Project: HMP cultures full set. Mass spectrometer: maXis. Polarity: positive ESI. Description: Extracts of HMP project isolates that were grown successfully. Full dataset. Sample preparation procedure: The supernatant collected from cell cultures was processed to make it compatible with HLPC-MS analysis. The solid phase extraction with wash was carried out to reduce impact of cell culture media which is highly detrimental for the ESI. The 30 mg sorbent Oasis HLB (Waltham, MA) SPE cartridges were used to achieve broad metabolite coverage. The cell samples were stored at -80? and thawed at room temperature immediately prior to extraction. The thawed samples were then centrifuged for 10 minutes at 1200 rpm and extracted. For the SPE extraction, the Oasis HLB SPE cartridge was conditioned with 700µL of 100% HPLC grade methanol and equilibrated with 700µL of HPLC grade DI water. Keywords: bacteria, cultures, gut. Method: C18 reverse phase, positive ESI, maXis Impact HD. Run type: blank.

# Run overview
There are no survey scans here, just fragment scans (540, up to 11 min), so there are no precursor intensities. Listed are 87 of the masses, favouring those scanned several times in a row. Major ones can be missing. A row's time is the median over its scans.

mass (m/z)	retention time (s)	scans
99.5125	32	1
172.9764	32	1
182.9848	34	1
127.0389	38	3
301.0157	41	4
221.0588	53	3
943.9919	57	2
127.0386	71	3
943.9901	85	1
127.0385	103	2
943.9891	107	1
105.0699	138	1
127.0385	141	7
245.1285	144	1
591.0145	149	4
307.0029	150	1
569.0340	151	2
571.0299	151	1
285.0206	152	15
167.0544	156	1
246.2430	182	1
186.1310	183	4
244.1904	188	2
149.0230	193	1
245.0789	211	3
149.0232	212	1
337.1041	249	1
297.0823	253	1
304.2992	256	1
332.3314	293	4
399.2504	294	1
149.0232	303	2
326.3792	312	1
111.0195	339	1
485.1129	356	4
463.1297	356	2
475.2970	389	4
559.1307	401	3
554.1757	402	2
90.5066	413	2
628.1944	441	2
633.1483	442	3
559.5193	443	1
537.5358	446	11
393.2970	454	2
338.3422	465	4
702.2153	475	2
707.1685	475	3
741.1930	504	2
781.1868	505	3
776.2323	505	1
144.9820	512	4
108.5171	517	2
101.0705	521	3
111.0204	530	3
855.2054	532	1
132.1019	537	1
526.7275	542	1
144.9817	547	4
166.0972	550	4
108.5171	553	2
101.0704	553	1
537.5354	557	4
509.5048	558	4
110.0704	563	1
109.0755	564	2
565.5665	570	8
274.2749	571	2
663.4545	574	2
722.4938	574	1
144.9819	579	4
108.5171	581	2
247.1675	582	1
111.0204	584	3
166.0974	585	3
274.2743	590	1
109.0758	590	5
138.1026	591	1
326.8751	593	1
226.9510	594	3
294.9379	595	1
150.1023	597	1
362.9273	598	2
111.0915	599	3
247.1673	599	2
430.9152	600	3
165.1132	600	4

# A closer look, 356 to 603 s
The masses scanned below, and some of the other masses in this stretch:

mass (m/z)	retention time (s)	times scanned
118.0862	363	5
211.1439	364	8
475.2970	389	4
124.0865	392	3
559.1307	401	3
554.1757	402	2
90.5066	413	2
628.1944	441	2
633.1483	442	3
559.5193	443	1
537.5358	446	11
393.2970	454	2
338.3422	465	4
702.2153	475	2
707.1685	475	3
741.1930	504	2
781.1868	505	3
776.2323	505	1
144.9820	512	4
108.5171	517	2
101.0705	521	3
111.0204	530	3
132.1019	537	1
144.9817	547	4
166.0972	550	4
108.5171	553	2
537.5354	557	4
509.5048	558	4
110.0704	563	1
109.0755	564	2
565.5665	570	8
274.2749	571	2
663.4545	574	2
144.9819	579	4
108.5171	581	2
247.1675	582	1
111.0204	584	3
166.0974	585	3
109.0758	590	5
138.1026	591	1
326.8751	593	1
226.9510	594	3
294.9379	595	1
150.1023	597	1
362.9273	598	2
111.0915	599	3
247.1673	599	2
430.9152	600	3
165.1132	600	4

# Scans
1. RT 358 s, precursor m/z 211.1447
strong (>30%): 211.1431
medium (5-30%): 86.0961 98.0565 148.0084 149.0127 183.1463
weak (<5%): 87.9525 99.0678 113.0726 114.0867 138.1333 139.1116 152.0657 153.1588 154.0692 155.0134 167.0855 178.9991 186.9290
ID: C11H19N2O2+; most likely C11H18N2O2 as [M+H]+. No structure assigned.

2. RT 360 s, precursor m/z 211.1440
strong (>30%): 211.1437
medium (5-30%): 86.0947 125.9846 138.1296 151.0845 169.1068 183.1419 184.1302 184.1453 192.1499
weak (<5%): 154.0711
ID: Best ion formula, uncertain: C11H19N2O2+.

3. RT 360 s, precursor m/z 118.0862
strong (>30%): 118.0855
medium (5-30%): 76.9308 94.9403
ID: Best ion formula, uncertain: C5H12NO2+.

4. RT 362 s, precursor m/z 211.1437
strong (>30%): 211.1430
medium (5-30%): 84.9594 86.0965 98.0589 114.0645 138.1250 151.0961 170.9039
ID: C11H19N2O2+; most likely C11H18N2O2 as [M+H]+. No structure assigned.

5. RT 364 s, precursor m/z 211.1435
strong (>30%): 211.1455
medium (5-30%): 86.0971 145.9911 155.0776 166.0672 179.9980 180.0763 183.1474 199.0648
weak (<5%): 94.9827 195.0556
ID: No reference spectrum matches. No confident formula. Mass differences fit CO to 183.1474. Fragments with one fitting formula: 86.0971 C5H12N+. Often a marker: 86.0971 (leucine or isoleucine immonium); isomers are possible.

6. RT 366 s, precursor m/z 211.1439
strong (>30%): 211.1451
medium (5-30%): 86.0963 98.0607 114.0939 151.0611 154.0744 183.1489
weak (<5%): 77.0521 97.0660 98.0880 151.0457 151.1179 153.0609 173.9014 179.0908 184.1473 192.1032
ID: [M+H]+ of C11H18N2O2; a weak lead is Cyclo(proline-leucine), CC(C)CC1NC(=O)C2CCCN2C1=O or something close to it. Estimated probability 0.61.
Structure candidates for C11H18N2O2 [M+H]+, most likely first: Cyclo(proline-leucine), CC(C)CC1NC(=O)C2CCCN2C1=O (44%); CCCCC1NC(=O)C2CCCN2C1=O (5%); something else (51%)
Peak assignments: 211.1451: C11H19N2O2+ precursor; 183.1489: C10H19N2O+ (CO lost); 154.0744: C7H10N2O2+•; 151.0611: C8H9NO2+•; 98.0607: C5H8NO+ (C6H11NO lost); 86.0963: C5H12N+ (C6H7NO2 lost)

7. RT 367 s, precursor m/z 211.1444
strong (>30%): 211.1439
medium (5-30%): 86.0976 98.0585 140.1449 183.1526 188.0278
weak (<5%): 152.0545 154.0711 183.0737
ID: Ion formula C11H19N2O2+; adduct and structure open. A better scan would help confirm this.

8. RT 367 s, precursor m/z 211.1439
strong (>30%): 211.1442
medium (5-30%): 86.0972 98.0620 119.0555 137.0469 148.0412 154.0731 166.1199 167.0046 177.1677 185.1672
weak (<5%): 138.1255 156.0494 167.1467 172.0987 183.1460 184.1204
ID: Best ion formula, uncertain: C11H19N2O2+.

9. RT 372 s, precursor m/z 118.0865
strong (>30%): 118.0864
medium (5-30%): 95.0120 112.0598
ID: Best ion formula, uncertain: C5H12NO2+. A better scan would help confirm this.

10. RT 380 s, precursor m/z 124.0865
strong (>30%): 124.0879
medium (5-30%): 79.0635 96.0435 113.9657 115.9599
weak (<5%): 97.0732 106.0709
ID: Best ion formula, uncertain: C6H10N3+. A better scan would help confirm this.

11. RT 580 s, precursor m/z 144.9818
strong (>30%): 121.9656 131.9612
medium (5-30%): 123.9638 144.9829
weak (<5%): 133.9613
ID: Reads as inorganic or metal-containing ion. Estimated probability 0.80.

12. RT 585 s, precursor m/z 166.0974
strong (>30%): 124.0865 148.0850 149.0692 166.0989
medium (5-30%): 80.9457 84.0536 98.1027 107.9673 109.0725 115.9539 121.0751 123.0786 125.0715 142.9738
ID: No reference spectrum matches. No confident formula. Mass differences fit C2H2O to 124.0865, CH3NO to 121.0751. Fragments with one fitting formula: 125.0715 C6H9N2O+.

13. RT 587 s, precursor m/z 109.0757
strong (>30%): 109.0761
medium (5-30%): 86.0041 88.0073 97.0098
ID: Best ion formula, uncertain: C6H9N2+.

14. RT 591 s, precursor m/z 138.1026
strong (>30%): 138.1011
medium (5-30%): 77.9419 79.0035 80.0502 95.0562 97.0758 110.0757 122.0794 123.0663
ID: Ion formula C7H12N3+; adduct and structure open.

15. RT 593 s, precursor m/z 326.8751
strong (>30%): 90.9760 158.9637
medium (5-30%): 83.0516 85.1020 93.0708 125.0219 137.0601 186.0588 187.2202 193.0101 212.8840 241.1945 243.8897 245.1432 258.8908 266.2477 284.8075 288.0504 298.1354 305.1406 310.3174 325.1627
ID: Probably not a sample metabolite as such: salt cluster ion, C2H4O4Cl2F3Na3K+. A better scan would help confirm this. Estimated probability 0.95.

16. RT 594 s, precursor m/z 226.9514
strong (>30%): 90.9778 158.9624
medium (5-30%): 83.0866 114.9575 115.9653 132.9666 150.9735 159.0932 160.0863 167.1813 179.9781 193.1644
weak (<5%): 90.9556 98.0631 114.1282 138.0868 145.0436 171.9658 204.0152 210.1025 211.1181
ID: Reads as salt cluster ion. A better scan would help confirm this. Estimated probability 0.95.

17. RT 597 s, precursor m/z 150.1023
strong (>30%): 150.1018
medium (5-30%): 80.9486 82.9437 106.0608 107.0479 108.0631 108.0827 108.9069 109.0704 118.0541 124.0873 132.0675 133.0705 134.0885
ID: Ion formula C8H12N3+; adduct and structure open. A better scan would help confirm this.

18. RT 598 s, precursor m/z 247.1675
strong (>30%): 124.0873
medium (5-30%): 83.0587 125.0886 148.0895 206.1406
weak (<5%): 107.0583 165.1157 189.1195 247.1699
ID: Best ion formula, uncertain: C12H19N6+. A better scan would help confirm this. Estimated probability 0.88.
Peak assignments: 206.1406: C10H16N5+ (C2H3N lost); 124.0873: C6H10N3+ (C6H9N3 lost)

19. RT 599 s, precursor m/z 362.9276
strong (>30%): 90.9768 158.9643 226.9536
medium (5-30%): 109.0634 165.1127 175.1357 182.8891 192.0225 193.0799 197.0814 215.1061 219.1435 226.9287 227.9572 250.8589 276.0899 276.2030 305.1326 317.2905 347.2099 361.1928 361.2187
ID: Reads as salt cluster ion. Estimated probability 0.97.

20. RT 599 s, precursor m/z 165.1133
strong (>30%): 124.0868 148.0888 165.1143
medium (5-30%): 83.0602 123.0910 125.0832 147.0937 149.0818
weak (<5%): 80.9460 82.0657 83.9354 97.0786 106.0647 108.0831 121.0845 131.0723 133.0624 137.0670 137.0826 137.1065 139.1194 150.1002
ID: Ion formula C8H13N4+; adduct and structure open. A better scan would help confirm this. Estimated probability 0.95.
Peak assignments: 165.1143: C8H13N4+ precursor; 149.0818: C7H9N4+ (CH4 lost); 137.0826: C6H9N4+ (C2H4 lost); 133.0624: C7H7N3+•; 124.0868: C6H10N3+ (C2H3N lost); 123.0910: C7H11N2+ (CH2N2 lost); 106.0647: C7H8N+ (CH5N3 lost); 83.0602: C4H7N2+ (C4H6N2 lost); 82.0657: C5H8N+ (C3H5N3 lost)

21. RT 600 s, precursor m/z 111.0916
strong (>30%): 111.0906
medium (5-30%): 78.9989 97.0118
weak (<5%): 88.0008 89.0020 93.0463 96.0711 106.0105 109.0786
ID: Best ion formula, uncertain: C6H11N2+.

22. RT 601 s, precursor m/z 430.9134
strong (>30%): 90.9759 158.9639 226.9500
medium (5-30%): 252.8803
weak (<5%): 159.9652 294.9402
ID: Reads as salt cluster ion. Estimated probability 0.80.

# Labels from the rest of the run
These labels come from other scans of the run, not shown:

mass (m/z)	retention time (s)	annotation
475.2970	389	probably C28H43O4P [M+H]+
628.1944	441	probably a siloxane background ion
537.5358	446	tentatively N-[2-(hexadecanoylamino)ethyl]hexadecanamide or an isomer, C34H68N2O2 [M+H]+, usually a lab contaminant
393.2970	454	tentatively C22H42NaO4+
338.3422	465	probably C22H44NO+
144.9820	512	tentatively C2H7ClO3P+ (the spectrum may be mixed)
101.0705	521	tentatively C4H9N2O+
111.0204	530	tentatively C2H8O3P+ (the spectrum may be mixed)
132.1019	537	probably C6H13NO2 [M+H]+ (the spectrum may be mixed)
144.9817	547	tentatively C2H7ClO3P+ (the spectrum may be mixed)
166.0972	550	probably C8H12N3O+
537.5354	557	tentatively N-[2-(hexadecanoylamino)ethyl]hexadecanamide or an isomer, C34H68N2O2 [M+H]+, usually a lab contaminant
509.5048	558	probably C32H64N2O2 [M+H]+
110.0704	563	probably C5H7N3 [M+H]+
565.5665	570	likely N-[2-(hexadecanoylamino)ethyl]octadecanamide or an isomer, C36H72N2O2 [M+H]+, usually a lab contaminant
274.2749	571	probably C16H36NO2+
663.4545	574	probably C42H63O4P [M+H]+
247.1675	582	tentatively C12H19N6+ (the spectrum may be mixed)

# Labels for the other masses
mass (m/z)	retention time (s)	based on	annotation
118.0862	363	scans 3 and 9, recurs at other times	tentatively C5H12NO2+ (perhaps background, or a peak's tail)
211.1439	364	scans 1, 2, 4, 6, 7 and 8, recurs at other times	tentatively Cyclo(proline-leucine) or an isomer, C11H18N2O2 [M+H]+ (perhaps background, or a peak's tail)
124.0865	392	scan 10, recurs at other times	tentatively C6H10N3+ (perhaps background, or a peak's tail)
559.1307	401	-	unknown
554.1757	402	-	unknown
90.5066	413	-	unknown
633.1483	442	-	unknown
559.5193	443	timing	probably [M+Na]+ of the molecule that gives 537.5358 (tentatively N-[2-(hexadecanoylamino)ethyl]hexadecanamide or an isomer), usually a lab contaminant
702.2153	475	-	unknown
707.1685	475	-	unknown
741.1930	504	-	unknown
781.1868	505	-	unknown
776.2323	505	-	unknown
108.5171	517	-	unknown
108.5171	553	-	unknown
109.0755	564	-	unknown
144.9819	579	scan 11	probably an inorganic or metal-containing ion
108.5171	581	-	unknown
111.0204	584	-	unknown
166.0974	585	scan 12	unknown
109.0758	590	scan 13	tentatively C6H9N2+
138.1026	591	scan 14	probably C7H12N3+
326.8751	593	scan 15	probably a salt cluster ion
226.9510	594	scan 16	probably a salt cluster ion
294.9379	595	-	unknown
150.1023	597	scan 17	probably C8H12N3+
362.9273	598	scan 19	probably a salt cluster ion
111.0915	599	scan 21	tentatively C6H11N2+
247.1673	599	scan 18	tentatively C12H19N6+
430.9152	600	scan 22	probably a salt cluster ion
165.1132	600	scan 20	probably C8H13N4+

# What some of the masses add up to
- At 446 s, 2 masses probably come from one molecule, tentatively N-[2-(hexadecanoylamino)ethyl]hexadecanamide or an isomer (C34H68N2O2), usually a lab contaminant: 537.5358 [M+H]+ and 559.5193 [M+Na]+.